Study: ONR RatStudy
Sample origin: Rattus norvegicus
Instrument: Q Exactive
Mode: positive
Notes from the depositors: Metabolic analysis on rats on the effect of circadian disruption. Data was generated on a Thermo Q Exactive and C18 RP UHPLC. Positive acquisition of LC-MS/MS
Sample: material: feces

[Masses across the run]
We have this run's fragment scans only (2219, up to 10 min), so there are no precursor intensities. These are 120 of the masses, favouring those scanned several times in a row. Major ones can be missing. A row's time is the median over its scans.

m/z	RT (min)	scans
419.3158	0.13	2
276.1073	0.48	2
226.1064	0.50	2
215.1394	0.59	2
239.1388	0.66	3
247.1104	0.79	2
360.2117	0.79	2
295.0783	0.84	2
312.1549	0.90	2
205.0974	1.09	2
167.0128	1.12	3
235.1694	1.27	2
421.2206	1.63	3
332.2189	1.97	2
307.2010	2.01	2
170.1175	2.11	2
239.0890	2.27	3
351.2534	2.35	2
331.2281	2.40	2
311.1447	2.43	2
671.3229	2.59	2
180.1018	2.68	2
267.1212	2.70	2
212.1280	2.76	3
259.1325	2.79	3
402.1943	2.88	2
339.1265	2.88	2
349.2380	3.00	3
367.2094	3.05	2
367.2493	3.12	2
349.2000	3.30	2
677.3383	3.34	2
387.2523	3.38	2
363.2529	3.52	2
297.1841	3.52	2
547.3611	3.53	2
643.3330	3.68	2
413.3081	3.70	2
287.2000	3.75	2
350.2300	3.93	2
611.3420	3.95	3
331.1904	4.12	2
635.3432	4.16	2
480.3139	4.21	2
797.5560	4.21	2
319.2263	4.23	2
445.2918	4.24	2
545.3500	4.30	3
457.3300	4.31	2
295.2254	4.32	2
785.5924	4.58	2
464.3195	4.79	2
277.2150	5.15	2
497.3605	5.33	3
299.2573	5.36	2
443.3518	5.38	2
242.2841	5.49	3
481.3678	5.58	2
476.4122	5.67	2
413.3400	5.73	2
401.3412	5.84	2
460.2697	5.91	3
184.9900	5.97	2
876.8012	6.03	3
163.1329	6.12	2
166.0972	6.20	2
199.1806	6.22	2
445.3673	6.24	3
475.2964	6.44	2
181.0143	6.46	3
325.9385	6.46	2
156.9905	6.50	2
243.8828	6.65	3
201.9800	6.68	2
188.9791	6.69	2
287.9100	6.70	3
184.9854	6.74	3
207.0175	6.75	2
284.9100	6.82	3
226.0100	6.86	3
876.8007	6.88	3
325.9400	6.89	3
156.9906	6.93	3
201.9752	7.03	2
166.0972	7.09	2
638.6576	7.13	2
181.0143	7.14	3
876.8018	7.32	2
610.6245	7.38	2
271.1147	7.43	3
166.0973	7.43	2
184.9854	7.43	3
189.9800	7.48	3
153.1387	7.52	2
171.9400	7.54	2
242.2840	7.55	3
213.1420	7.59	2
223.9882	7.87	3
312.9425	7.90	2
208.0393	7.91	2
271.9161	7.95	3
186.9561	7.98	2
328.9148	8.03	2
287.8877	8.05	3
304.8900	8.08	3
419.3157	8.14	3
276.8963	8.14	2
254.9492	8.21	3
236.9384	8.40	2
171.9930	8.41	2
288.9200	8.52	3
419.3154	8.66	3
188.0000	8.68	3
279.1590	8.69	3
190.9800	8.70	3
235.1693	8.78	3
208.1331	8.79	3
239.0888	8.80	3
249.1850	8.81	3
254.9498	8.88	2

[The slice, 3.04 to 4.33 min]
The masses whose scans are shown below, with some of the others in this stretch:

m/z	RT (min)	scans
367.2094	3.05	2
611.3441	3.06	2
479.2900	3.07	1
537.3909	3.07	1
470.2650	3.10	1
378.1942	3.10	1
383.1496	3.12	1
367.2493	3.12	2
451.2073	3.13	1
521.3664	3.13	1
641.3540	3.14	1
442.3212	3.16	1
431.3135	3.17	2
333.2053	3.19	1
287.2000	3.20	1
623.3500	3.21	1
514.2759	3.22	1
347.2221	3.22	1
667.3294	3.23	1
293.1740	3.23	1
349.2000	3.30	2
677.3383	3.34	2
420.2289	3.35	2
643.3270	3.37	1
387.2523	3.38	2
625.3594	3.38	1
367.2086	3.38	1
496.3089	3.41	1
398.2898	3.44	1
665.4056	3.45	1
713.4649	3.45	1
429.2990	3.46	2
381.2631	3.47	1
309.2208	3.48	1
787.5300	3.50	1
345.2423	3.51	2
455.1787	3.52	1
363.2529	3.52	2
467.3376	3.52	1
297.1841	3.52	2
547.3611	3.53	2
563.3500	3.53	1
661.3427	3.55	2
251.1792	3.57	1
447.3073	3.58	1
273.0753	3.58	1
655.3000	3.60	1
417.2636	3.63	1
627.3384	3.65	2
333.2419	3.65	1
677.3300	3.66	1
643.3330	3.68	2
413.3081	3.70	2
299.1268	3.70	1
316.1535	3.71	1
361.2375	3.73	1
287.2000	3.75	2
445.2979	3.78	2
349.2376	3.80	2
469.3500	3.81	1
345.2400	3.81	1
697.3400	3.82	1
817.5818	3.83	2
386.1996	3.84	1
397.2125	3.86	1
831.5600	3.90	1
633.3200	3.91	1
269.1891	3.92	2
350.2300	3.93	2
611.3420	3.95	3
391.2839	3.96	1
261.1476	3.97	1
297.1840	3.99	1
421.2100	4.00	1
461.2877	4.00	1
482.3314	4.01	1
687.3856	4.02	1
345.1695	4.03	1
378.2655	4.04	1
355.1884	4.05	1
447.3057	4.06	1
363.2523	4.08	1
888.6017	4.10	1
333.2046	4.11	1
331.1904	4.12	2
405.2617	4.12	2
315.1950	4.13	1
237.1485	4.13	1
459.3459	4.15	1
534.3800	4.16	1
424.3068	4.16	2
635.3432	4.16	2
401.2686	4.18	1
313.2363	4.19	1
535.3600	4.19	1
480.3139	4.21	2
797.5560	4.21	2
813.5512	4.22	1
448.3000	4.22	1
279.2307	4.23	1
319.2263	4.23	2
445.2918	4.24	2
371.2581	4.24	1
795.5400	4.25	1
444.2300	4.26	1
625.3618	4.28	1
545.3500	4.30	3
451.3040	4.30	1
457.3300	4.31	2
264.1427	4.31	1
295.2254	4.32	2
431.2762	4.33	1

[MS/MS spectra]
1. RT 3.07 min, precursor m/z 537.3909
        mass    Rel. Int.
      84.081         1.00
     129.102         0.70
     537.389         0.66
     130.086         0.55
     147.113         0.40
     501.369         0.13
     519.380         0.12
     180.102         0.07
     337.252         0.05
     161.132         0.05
C30H53N2O6+; most likely C30H52N2O6 as [M+H]+. No structure assigned. Class: Steroids and steroid derivatives.
Peak assignments:
  537.389 precursor
  519.380 C30H51N2O5+ loss of H2O
  501.369 C30H49N2O4+ loss of 2 H2O
  180.102 C10H14NO2+
  161.132 C12H17+
  147.113 C6H15N2O2+
  130.086 C6H12NO2+
  129.102 C6H13N2O+
  84.081 C5H10N+
Structure candidates for C30H52N2O6 [M+H]+, most likely first:
  Lys-bMCA, CC(CCC(=O)NC(CCCCN)C(=O)O)C1CCC2C3C(O)C(O)C4CC(O)CCC4(C)C3CCC12C (in silico) (7%)
  Lys-CA, CC(CCC(=O)NC(CCCCN)C(=O)O)C1CCC2C3C(O)CC4CC(O)CCC4(C)C3CC(O)C12C (5%)
  not listed (88%)

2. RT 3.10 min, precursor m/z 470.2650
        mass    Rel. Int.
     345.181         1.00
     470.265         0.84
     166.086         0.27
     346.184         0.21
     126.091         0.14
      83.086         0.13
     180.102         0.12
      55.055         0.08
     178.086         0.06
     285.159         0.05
Ion formula C26H36N3O5+; adduct and structure open. Possibly formed in the source.
Peak assignments:
  470.265 precursor
  345.181 C19H25N2O4+ loss of C7H11NO
  285.159 C17H21N2O2+ loss of C9H15NO3
  180.102 C10H14NO2+
  178.086 C10H12NO2+
  166.086 C9H12NO2+
  126.091 C7H12NO+
  83.086 C6H11+
  55.055 C4H7+

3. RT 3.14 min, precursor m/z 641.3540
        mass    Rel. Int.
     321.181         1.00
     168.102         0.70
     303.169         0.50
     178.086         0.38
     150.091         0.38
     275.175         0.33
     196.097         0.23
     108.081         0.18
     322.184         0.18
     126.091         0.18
Ion formula C34H49N4O8+; adduct and structure open. Another ion of the same compound would help confirm this.
Peak assignments:
  321.181 C17H25N2O4+
  303.169 C17H23N2O3+
  275.175 C16H23N2O2+
  196.097 C10H14NO3+
  178.086 C10H12NO2+
  168.102 C9H14NO2+
  150.091 C9H12NO+
  126.091 C7H12NO+
  108.081 C7H10N+

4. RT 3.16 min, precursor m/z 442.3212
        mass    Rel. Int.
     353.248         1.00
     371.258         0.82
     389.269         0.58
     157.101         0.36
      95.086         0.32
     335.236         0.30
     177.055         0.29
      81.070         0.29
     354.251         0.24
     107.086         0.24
Small ions: 157.101 C12H13+, 107.086 C8H11+, 95.086 C7H11+, 81.070 C6H9+.

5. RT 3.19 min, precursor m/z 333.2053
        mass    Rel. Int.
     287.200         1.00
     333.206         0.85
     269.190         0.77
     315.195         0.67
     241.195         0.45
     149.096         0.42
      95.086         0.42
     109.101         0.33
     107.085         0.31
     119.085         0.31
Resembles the [M+H-H2O]+ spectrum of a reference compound (CC1(C(=O)O)CCCC2(C)C1CCC13CC(CCC21)C1(CO)OC31, m/z 317.2111); the precursor differs by +O. 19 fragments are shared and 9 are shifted. Ion formula C20H29O4+. The link is tentative.
Peak assignments:
  333.206 precursor
  315.195 C20H27O3+ loss of H2O
  287.200 C19H27O2+ loss of CH2O2
  269.190 C19H25O+ loss of CH2O2 + H2O
  241.195 C18H25+ loss of C2H4O4
  149.096 C10H13O+ loss of C10H16O3
  119.085 C9H11+
  109.101 C8H13+
  107.085 C8H11+
  95.086 C7H11+

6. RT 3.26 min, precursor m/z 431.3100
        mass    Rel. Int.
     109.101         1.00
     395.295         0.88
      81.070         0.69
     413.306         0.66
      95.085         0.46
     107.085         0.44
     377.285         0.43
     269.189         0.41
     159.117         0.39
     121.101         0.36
Small ions: 159.117 C12H15+, 109.101 C8H13+, 107.085 C8H11+, 95.085 C7H11+, 81.070 C6H9+.

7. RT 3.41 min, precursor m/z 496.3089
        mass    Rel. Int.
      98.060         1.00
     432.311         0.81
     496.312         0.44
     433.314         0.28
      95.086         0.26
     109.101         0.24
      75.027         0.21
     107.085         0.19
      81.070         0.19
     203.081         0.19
Ion formula C27H46NO5S+; adduct and structure open. Class: Steroids and steroid derivatives.
Peak assignments:
  496.312 precursor
  432.311 C26H42NO4+ loss of CH4OS
  109.101 C8H13+
  107.085 C8H11+
  98.060 C5H8NO+
  95.086 C7H11+
  81.070 C6H9+
  75.027 C3H7S+

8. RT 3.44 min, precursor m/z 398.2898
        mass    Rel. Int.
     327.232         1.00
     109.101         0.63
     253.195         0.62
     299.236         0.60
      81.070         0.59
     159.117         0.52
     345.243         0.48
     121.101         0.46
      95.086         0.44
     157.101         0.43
C22H40NO5+; most likely C22H36O5 as [M+NH4]+. No structure assigned. Class: Steroids and steroid derivatives.
Peak assignments:
  345.243 C22H33O3+ loss of 2 H2O + NH3
  327.232 C22H31O2+
  299.236 C21H31O+
  253.195 C19H25+
  159.117 C12H15+
  157.101 C12H13+
  109.101 C8H13+
  95.086 C7H11+
  81.070 C6H9+
Structure candidates for C22H36O5 [M+NH4]+, most likely first:
  Dinorhyocholic acid, CC(C(=O)O)C1CCC2C3C(O)C(O)C4CC(O)CCC4(C)C3CCC12C (11%)
  Dinoravicholic acid, CC(C(=O)O)C1C(O)CC2C3C(O)CC4CC(O)CCC4(C)C3CCC21C (7%)
  CC(C(=O)O)C1CCC2C3CCC4CC(O)(O)CCC4(C)C3CC(O)C12C (4%)
  not listed (78%)

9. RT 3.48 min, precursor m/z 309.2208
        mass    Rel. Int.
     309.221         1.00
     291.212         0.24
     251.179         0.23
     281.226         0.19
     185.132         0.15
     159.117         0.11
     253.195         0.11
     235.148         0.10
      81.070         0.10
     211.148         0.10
Ion formula C22H29O+; adduct and structure open.
Peak assignments:
  309.221 precursor
  291.212 C22H27+ loss of H2O
  281.226 C21H29+ loss of CO
  253.195 C19H25+ loss of C3H4O
  251.179 C19H23+ loss of C3H6O
  235.148 C18H19+ loss of C4H10O
  211.148 C16H19+ loss of C6H10O
  185.132 C14H17+ loss of C8H12O
  159.117 C12H15+ loss of C10H14O
  81.070 C6H9+

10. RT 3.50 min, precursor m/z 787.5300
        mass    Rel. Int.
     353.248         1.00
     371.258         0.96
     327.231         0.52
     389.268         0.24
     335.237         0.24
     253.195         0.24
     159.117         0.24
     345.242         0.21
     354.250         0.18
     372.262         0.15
Small ions: 159.117 C12H15+.

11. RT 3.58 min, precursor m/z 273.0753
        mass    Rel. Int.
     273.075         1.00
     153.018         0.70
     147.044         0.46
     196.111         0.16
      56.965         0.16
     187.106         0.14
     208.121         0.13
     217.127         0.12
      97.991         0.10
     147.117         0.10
Ion formula C15H13O5+; adduct and structure open.
Peak assignments:
  273.075 precursor
  153.018 C7H5O4+ loss of C8H8O
  147.044 C9H7O2+ loss of C6H6O3
Structure candidates for C15H12O5 [M+H]+, most likely first:
  Naringenin chalcone, O=C(C=Cc1ccc(O)cc1)c1c(O)cc(O)cc1O (22%)
  naringenin, O=C1CC(c2ccc(O)cc2)Oc2cc(O)cc(O)c21 (9%)
  not listed (69%)

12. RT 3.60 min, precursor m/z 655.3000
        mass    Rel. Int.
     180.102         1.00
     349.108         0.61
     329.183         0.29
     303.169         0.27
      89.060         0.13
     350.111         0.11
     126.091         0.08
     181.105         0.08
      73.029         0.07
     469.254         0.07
Small ions: 89.060 C4H9O2+, 73.029 C3H5O2+.

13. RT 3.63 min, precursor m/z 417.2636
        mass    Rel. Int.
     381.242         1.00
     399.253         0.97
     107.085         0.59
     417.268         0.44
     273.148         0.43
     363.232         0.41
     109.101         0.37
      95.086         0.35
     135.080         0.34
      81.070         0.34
Level 3: related to the [M+H-H2O]+ ion of Gitoxigenin, CC12CCC(O)CC1CCC1C2CCC2(C)C(C3=CC(=O)OC3)C(O)CC12O, with +C2H4O (+44.0262 Da). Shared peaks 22, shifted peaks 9. That gives C25H37O5+. The scaffold is a hypothesis.
Peak assignments:
  417.268 precursor
  399.253 C25H35O4+ loss of H2O
  381.242 C25H33O3+ loss of 2 H2O
  363.232 C25H31O2+ loss of 3 H2O
  135.080 C9H11O+
  109.101 C8H13+
  107.085 C8H11+
  95.086 C7H11+
  81.070 C6H9+

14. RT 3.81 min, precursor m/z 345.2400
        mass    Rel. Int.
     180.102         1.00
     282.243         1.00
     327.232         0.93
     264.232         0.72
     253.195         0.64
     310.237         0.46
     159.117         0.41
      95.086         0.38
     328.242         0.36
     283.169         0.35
Small ions: 95.086 C7H11+.

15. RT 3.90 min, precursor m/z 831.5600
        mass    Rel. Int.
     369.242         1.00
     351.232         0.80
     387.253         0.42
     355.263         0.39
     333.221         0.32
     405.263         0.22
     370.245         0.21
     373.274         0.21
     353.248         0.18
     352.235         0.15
Ion formula probably C48H79O11+.
Peak assignments:
  405.263 C24H37O5+
  387.253 C24H35O4+
  373.274 C24H37O3+
  369.242 C24H33O3+
  355.263 C24H35O2+
  353.248 C24H33O2+
  351.232 C24H31O2+
  333.221 C24H29O+

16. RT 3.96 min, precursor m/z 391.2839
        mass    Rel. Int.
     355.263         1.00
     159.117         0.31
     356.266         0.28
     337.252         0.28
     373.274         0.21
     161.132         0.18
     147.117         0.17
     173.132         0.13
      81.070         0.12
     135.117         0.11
C24H39O4+; most likely C24H38O4 as [M+H]+. No structure assigned. Class: Steroids and steroid derivatives.
Peak assignments:
  373.274 C24H37O3+ loss of H2O
  355.263 C24H35O2+ loss of 2 H2O
  337.252 C24H33O+ loss of 3 H2O
  173.132 C13H17+
  161.132 C12H17+
  159.117 C12H15+
  147.117 C11H15+
  135.117 C10H15+
  81.070 C6H9+
Structure candidates for C24H38O4 [M+H]+, most likely first:
  3beta,6beta-Dihydroxychol-4-en-24-oic Acid, CC(CCC(=O)O)C1CCC2C3CC(O)C4=CC(O)CCC4(C)C3CCC12C (6%)
  3beta,7beta-Dihydroxychol-5-en-24-oic Acid, CC(CCC(=O)O)C1CCC2C3C(O)C=C4CC(O)CCC4(C)C3CCC12C (6%)
  not listed (88%)

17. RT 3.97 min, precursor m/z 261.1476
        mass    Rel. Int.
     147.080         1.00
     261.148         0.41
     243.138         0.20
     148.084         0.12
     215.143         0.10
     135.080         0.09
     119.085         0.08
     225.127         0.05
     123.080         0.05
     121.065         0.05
Ion formula C16H21O3+; adduct and structure open.
Peak assignments:
  261.148 precursor
  243.138 C16H19O2+ loss of H2O
  225.127 C16H17O+ loss of 2 H2O
  215.143 C15H19O+ loss of CH2O2
  147.080 C10H11O+ loss of C6H10O2
  135.080 C9H11O+ loss of C7H10O2
  123.080 C8H11O+ loss of C8H10O2
  121.065 C8H9O+ loss of C8H12O2
  119.085 C9H11+ loss of C7H10O3

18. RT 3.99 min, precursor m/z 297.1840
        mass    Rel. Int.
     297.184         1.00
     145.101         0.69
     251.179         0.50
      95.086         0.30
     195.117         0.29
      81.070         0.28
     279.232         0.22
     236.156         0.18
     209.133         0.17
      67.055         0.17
Ion formula C20H25O2+; adduct and structure open. Class: Prenol lipids.
Peak assignments:
  297.184 precursor
  251.179 C19H23+ loss of CH2O2
  236.156 C18H20+•
  209.133 C16H17+ loss of C4H8O2
  195.117 C15H15+ loss of C5H10O2
  145.101 C11H13+ loss of C9H12O2
  95.086 C7H11+
  81.070 C6H9+
  67.055 C5H7+

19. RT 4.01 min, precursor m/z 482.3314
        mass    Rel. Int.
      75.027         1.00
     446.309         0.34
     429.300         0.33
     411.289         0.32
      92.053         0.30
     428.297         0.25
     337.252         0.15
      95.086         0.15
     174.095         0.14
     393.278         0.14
C27H48NO4S+; most likely C27H47NO4S as [M+H]+. No structure assigned. Class: Steroids and steroid derivatives.
Peak assignments:
  446.309 C27H44NO2S+ loss of 2 H2O
  428.297 C27H42NOS+ loss of 3 H2O
  337.252 C24H33O+
  174.095 C8H16NOS+
  95.086 C7H11+
  92.053 C3H10NS+
  75.027 C3H7S+
Structure candidates for C27H47NO4S [M+H]+, most likely first:
  CSCCNC(=O)CCC(C)C1CCC2C3C(O)CC4CC(O)CCC4(C)C3CC(O)C12C (45%)
  CSCCNC(=O)CCC(C)C1CCC2C3C(O)C(O)C4CC(O)CCC4(C)C3CCC12C (14%)
  CSCCNC(=O)CCC(C)C1C(O)CC2C3C(O)CC4CC(O)CCC4(C)C3CCC21C (in silico) (3%)
  not listed (38%)

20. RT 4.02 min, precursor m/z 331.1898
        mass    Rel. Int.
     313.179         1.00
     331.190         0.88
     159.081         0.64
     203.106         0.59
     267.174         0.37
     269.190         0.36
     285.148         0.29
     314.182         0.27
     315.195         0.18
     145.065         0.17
Ion formula C20H27O4+; adduct and structure open. Class: Prenol lipids.
Peak assignments:
  331.190 precursor
  313.179 C20H25O3+ loss of H2O
  285.148 C18H21O3+ loss of C2H6O
  269.190 C19H25O+ loss of CH2O3
  267.174 C19H23O+ loss of CH2O2 + H2O
  203.106 C13H15O2+ loss of C7H12O2
  159.081 C11H11O+ loss of C9H16O3
  145.065 C10H9O+ loss of C10H18O3

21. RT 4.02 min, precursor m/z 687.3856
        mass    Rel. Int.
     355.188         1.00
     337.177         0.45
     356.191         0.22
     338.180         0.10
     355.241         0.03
Ion formula C40H56NaO8+; adduct and structure open.
Peak assignments:
  337.177 C20H26NaO3+

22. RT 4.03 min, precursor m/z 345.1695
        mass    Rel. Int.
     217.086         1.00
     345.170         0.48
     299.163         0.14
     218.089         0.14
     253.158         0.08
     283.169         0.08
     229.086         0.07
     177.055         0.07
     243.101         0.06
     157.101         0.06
C20H25O5+; most likely C20H24O5 as [M+H]+. No structure assigned. Class: Prenol lipids.
Peak assignments:
  345.170 precursor
  299.163 C19H23O3+ loss of CH2O2
  283.169 C19H23O2+ loss of CH2O3
  253.158 C18H21O+ loss of C2H4O4
  243.101 C15H15O3+ loss of C5H10O2
  229.086 C14H13O3+ loss of C6H12O2
  217.086 C13H13O3+ loss of C7H12O2
  177.055 C10H9O3+ loss of C10H16O2
  157.101 C12H13+ loss of C8H12O5
Structure candidates for C20H24O5 [M+H]+, most likely first:
  CC(C(=O)O)c1ccc2c(c1)C(=O)CC1C(C)(C(=O)O)CCCC21C (in silico) (19%)
  CC1(C(=O)O)CCCC2(C)C3=C(CCC12)C(=O)C1=C(CC3)C(=O)OC1 (5%)
  not listed (76%)

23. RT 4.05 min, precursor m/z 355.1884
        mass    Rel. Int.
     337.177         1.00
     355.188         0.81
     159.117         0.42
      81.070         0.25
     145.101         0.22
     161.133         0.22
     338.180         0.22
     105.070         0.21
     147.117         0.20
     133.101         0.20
C20H28NaO4+; most likely C20H28O4 as [M+Na]+. No structure assigned.
Peak assignments:
  355.188 precursor
  337.177 C20H26NaO3+ loss of H2O
  161.133 C12H17+ loss of C8H11NaO4
  159.117 C12H15+ loss of C8H13NaO4
  147.117 C11H15+
  145.101 C11H13+
  133.101 C10H13+
  105.070 C8H9+
  81.070 C6H9+

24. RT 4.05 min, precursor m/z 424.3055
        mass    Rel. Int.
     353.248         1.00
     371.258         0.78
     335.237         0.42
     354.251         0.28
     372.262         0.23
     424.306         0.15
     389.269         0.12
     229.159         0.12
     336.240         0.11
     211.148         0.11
Likely 3-Dehydrocholic acid, CC(CCC(=O)O)C1CCC2C3C(O)CC4CC(=O)CCC4(C)C3CC(O)C12C or a close isomer (C24H38O5, [M+NH4]+). Class: Steroids and steroid derivatives.
Peak assignments:
  424.306 precursor
  389.269 C24H37O4+ loss of H2O + NH3
  371.258 C24H35O3+ loss of 2 H2O + NH3
  353.248 C24H33O2+
  335.237 C24H31O+
  229.159 C16H21O+
  211.148 C16H19+
Structure candidates for C24H38O5 [M+NH4]+, most likely first:
  3-Dehydrocholic acid, CC(CCC(=O)O)C1CCC2C3C(O)CC4CC(=O)CCC4(C)C3CC(O)C12C (38%)
  not listed (62%)

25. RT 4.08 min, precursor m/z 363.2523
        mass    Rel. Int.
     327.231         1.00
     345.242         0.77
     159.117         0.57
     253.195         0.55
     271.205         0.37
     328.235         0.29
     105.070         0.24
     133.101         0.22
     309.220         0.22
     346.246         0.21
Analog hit: Digitoxigenin | CC12CCC(O)CC1CCC1C2CCC2(C)C(C3=CC(=O)OC3)CCC12O | [M+H]+ | delta -12.0000 | -C. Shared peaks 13, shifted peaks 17. Likely C22H34O4, observed as [M+H]+. The link is tentative.
Peak assignments:
  345.242 C22H33O3+ loss of H2O
  327.231 C22H31O2+ loss of 2 H2O
  309.220 C22H29O+ loss of 3 H2O
  159.117 C12H15+
  133.101 C10H13+
  105.070 C8H9+

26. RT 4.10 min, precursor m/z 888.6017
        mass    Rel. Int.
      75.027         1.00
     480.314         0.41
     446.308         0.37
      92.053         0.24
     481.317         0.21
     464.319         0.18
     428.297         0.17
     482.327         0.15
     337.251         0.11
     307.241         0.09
No confident match or formula.

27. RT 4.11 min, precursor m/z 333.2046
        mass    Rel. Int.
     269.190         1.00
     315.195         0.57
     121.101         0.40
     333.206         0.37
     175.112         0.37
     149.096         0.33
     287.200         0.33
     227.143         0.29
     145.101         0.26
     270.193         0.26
Ion formula C20H29O4+; adduct and structure open.
Peak assignments:
  333.206 precursor
  315.195 C20H27O3+ loss of H2O
  287.200 C19H27O2+ loss of CH2O2
  269.190 C19H25O+ loss of CH2O2 + H2O
  227.143 C16H19O+ loss of C4H10O3
  175.112 C12H15O+ loss of C8H14O3
  149.096 C10H13O+ loss of C10H16O3
  145.101 C11H13+ loss of C9H16O4

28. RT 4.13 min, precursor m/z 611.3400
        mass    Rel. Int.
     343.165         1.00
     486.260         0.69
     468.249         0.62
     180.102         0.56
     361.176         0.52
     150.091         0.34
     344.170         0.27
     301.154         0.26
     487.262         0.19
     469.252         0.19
C33H47N4O7+; most likely C33H46N4O7 as [M+H]+. No structure assigned. Class: Tetrapyrroles and derivatives.
Peak assignments:
  486.260 C26H36N3O6+ loss of C7H11NO
  468.249 C26H34N3O5+ loss of C7H13NO2
  361.176 C19H25N2O5+
  343.165 C19H23N2O4+
  301.154 C17H21N2O3+
  180.102 C10H14NO2+
  150.091 C9H12NO+

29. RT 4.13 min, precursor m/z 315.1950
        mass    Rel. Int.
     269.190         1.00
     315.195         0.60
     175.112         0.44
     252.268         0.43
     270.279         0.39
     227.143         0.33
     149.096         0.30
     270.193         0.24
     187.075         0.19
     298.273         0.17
C20H27O3+; most likely C20H26O3 as [M+H]+. No structure assigned.
Peak assignments:
  315.195 precursor
  269.190 C19H25O+ loss of CH2O2
  227.143 C16H19O+ loss of C4H8O2
  187.075 C12H11O2+ loss of C8H16O
  175.112 C12H15O+ loss of C8H12O2
  149.096 C10H13O+ loss of C10H14O2

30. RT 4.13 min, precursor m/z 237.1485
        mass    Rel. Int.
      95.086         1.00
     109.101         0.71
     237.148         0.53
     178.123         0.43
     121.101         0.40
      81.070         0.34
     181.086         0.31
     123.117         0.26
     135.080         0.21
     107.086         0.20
Ion formula C14H21O3+; adduct and structure open.
Peak assignments:
  237.148 precursor
  181.086 C10H13O3+ loss of C4H8
  135.080 C9H11O+ loss of C5H10O2
  123.117 C9H15+ loss of C5H6O3
  109.101 C8H13+ loss of C6H8O3
  107.086 C8H11+ loss of C6H10O3
  95.086 C7H11+ loss of C7H10O3
  81.070 C6H9+ loss of C8H12O3

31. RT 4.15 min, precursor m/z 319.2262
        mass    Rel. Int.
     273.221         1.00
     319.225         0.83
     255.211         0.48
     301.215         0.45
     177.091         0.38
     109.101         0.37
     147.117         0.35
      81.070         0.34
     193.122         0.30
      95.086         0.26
Ion formula C20H31O3+; adduct and structure open. Class: Prenol lipids.
Peak assignments:
  319.225 precursor
  301.215 C20H29O2+ loss of H2O
  273.221 C19H29O+ loss of CH2O2
  255.211 C19H27+ loss of CH2O2 + H2O
  193.122 C12H17O2+ loss of C8H14O
  177.091 C11H13O2+ loss of C9H18O
  147.117 C11H15+ loss of C9H16O3
  109.101 C8H13+
  95.086 C7H11+
  81.070 C6H9+

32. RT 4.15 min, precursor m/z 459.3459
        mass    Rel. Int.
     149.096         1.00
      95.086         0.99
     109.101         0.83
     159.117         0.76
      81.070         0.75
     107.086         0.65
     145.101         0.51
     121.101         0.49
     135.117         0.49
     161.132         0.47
Ion formula probably C29H47O4+.
Peak assignments:
  161.132 C12H17+
  159.117 C12H15+
  149.096 C10H13O+
  145.101 C11H13+
  135.117 C10H15+
  109.101 C8H13+
  107.086 C8H11+
  95.086 C7H11+
  81.070 C6H9+

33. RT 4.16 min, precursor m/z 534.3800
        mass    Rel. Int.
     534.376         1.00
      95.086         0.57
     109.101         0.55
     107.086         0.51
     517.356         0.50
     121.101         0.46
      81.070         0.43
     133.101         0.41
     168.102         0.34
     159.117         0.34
Ion formula C31H52NO6+; adduct and structure open.
Peak assignments:
  534.376 precursor
  168.102 C9H14NO2+
  159.117 C12H15+
  133.101 C10H13+
  109.101 C8H13+
  107.086 C8H11+
  95.086 C7H11+
  81.070 C6H9+

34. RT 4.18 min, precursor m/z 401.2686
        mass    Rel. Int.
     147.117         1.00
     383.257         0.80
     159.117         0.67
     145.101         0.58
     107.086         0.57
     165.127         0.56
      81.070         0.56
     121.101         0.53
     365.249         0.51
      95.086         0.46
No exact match. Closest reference: Muricholic acid, CC(CCC(=O)O)C1CCC2C3C(O)C(O)C4CC(O)CCC4(C)C3CCC12C ([M+H-2H2O]+ 373.2737), shifted by +27.9949 (+CO). 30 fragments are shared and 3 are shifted. Ion formula C25H37O4+. The link is tentative.
Peak assignments:
  383.257 C25H35O3+ loss of H2O
  365.249 C25H33O2+ loss of 2 H2O
  159.117 C12H15+
  147.117 C11H15+
  145.101 C11H13+
  107.086 C8H11+
  95.086 C7H11+
  81.070 C6H9+

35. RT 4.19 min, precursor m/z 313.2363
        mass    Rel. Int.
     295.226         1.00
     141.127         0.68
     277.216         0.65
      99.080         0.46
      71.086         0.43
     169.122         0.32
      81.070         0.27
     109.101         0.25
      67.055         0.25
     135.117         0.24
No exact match. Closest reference: FA 18:2;O ([M+H]+ 297.2424), shifted by +15.9949 (+O). (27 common, 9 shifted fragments) Ion C18H33O4+, neutral C18H32O4. The formula is firmer than the structure.
Peak assignments:
  295.226 C18H31O3+ loss of H2O
  277.216 C18H29O2+ loss of 2 H2O
  169.122 C10H17O2+ loss of C8H16O2
  135.117 C10H15+ loss of C8H18O4
  109.101 C8H13+
  99.080 C6H11O+
  81.070 C6H9+
  71.086 C5H11+
  67.055 C5H7+

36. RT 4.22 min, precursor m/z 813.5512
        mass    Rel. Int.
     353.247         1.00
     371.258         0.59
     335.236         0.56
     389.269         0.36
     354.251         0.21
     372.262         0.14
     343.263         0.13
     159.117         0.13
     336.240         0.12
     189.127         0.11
Appears at about the same time as scan 24, and the two masses fit one molecule, C24H38O5, as [M+NH4]+ there and [2M+H]+ here. That would make the ion C48H77O10+.
Peak assignments:
  389.269 C24H37O4+
  371.258 C24H35O3+
  353.247 C24H33O2+
  343.263 C23H35O2+
  335.236 C24H31O+
  189.127 C13H17O+
  159.117 C12H15+

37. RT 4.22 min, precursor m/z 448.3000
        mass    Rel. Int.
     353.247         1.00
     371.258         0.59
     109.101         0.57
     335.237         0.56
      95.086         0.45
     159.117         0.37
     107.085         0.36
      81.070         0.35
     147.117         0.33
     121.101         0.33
Small ions: 159.117 C12H15+, 147.117 C11H15+, 109.101 C8H13+, 107.085 C8H11+, 95.086 C7H11+, 81.070 C6H9+.

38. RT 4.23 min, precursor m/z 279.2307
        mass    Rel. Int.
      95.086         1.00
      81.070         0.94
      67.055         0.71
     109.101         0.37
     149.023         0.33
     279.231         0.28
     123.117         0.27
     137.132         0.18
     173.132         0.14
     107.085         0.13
Ion formula C18H31O2+; adduct and structure open. Class: Fatty Acyls.
Peak assignments:
  279.231 precursor
  137.132 C10H17+ loss of C8H14O2
  123.117 C9H15+ loss of C9H16O2
  109.101 C8H13+ loss of C10H18O2
  107.085 C8H11+ loss of C10H20O2
  95.086 C7H11+ loss of C11H20O2
  81.070 C6H9+ loss of C12H22O2
  67.055 C5H7+

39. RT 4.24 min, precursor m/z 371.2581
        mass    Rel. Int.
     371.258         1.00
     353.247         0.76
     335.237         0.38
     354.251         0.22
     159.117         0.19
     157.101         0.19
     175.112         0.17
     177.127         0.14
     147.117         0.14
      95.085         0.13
Ion formula C24H35O3+; adduct and structure open. Class: Steroids and steroid derivatives. Possibly formed in the source.
Peak assignments:
  371.258 precursor
  353.247 C24H33O2+ loss of H2O
  335.237 C24H31O+ loss of 2 H2O
  177.127 C12H17O+ loss of C12H18O2
  175.112 C12H15O+ loss of C12H20O2
  159.117 C12H15+
  157.101 C12H13+
  147.117 C11H15+
  95.085 C7H11+

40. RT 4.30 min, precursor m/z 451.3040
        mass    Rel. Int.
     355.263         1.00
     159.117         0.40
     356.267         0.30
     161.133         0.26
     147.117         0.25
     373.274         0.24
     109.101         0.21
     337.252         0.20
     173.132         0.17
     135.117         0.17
C26H43O6+; most likely C26H42O6 as [M+H]+. No structure assigned. Class: Steroids and steroid derivatives.
Peak assignments:
  373.274 C24H37O3+ loss of C2H6O3
  355.263 C24H35O2+
  337.252 C24H33O+
  173.132 C13H17+
  161.133 C12H17+
  159.117 C12H15+
  147.117 C11H15+
  135.117 C10H15+
  109.101 C8H13+

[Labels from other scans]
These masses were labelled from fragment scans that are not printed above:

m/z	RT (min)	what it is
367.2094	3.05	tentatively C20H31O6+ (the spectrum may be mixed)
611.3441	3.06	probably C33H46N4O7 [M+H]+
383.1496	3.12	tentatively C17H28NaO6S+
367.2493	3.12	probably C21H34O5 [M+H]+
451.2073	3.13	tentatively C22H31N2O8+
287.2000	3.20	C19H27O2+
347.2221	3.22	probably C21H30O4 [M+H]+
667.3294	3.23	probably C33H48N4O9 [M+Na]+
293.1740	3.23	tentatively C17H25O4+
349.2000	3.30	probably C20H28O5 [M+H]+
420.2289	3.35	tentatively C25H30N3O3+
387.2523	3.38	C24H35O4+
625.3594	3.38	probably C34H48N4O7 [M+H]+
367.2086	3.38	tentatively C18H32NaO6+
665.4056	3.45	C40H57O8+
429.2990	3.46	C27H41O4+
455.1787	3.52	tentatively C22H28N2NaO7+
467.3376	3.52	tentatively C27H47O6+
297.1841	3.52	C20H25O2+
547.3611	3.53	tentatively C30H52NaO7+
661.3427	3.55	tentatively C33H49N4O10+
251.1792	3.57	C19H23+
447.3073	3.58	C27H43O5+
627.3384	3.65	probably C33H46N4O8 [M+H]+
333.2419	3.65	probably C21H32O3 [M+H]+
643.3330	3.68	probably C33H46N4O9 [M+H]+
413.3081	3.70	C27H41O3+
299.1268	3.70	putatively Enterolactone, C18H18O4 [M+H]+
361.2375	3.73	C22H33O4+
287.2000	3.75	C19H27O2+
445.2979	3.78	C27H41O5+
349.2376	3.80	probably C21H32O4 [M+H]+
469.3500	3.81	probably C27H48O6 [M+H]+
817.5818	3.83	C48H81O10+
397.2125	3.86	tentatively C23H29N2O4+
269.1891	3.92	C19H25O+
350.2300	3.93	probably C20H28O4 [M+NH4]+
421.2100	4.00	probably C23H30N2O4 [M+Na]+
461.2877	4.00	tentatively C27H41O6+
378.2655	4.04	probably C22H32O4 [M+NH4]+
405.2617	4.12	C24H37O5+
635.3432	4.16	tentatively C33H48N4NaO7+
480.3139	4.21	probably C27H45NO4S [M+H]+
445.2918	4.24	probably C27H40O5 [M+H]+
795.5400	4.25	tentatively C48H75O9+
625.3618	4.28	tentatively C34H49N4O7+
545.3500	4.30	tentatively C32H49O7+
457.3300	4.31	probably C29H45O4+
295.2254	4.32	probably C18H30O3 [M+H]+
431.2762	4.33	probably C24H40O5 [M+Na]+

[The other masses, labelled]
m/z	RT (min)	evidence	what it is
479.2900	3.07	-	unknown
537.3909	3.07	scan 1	probably C30H52N2O6 [M+H]+
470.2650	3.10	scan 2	probably C26H36N3O5+
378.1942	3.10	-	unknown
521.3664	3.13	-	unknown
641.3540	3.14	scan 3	probably C34H49N4O8+
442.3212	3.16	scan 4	unknown
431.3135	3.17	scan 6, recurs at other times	unknown (perhaps background, or a peak's tail)
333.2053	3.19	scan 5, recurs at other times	C20H29O4+ (perhaps background, or a peak's tail)
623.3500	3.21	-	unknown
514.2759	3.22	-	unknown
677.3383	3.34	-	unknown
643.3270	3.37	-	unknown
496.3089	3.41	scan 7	C27H46NO5S+
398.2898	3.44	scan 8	probably C22H36O5 [M+NH4]+
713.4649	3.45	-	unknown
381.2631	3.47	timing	probably [M+H]+ of the molecule that gives 398.2898 (C22H36O5)
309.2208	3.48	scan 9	C22H29O+
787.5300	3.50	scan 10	unknown
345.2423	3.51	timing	probably [M+H-2H2O]+ of the molecule that gives 398.2898 (C22H36O5)
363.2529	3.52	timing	probably [M+H-H2O]+ of the molecule that gives 398.2898 (C22H36O5)
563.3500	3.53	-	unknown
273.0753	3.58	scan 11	C15H13O5+
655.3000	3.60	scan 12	unknown
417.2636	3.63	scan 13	C25H37O5+
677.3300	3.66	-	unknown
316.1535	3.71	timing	probably [M+NH4]+ of the molecule that gives 299.1268 (putatively Enterolactone)
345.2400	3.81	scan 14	unknown
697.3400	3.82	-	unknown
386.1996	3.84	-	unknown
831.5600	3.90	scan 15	tentatively C48H79O11+
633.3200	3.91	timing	probably [M+Na]+ of the molecule that gives 611.3420 (C33H46N4O7)
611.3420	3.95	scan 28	probably C33H46N4O7 [M+H]+
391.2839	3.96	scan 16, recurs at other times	probably C24H38O4 [M+H]+ (perhaps background, or a peak's tail)
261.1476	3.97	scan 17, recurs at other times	C16H21O3+ (perhaps background, or a peak's tail)
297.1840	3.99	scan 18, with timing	probably [M+H-2H2O]+ of the molecule that gives 350.2300 (C20H28O4)
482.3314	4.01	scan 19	probably C27H47NO4S [M+H]+
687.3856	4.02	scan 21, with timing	probably [2M+Na]+ of the molecule that gives 355.1884 (C20H28O4)
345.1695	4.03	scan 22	probably C20H24O5 [M+H]+
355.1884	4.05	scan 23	probably C20H28O4 [M+Na]+
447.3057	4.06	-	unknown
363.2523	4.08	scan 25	probably C22H34O4 [M+H]+
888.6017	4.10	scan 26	unknown
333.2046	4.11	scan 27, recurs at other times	C20H29O4+ (perhaps background, or a peak's tail)
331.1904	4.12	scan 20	C20H27O4+
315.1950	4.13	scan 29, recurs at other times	probably C20H26O3 [M+H]+ (perhaps background, or a peak's tail)
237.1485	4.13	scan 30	C14H21O3+
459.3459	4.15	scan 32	tentatively C29H47O4+
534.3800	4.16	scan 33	C31H52NO6+
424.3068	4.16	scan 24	likely 3-Dehydrocholic acid or an isomer, C24H38O5 [M+NH4]+
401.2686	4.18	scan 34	C25H37O4+
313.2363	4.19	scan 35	probably C18H32O4 [M+H]+
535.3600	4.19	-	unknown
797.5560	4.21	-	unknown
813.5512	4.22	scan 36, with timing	probably [2M+H]+ of the molecule that gives 424.3068 (likely 3-Dehydrocholic acid or an isomer)
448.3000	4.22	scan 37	unknown
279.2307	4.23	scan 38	C18H31O2+
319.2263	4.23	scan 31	C20H31O3+
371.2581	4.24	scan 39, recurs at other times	C24H35O3+ (perhaps background, or a peak's tail)
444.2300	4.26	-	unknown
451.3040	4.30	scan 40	probably C26H42O6 [M+H]+
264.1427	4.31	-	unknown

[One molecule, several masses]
- At 3.44 min, 4 masses probably come from one molecule, C22H36O5: 398.2898 [M+NH4]+, 381.2631 [M+H]+, 363.2529 [M+H-H2O]+ and 345.2423 [M+H-2H2O]+.
- At 3.70 min, 2 masses probably come from one molecule, putatively Enterolactone (C18H18O4): 299.1268 [M+H]+ and 316.1535 [M+NH4]+.
- At 3.93 min, 2 masses probably come from one molecule, C20H28O4: 350.2300 [M+NH4]+ and 297.1840 [M+H-2H2O]+.
- At 3.95 min, 2 masses probably come from one molecule, C33H46N4O7: 611.3420 [M+H]+ and 633.3200 [M+Na]+.
- At 4.05 min, 2 masses probably come from one molecule, C20H28O4: 355.1884 [M+Na]+ and 687.3856 [2M+Na]+.
- At 4.16 min, 2 masses probably come from one molecule, likely 3-Dehydrocholic acid or an isomer (C24H38O5): 424.3068 [M+NH4]+ and 813.5512 [2M+H]+.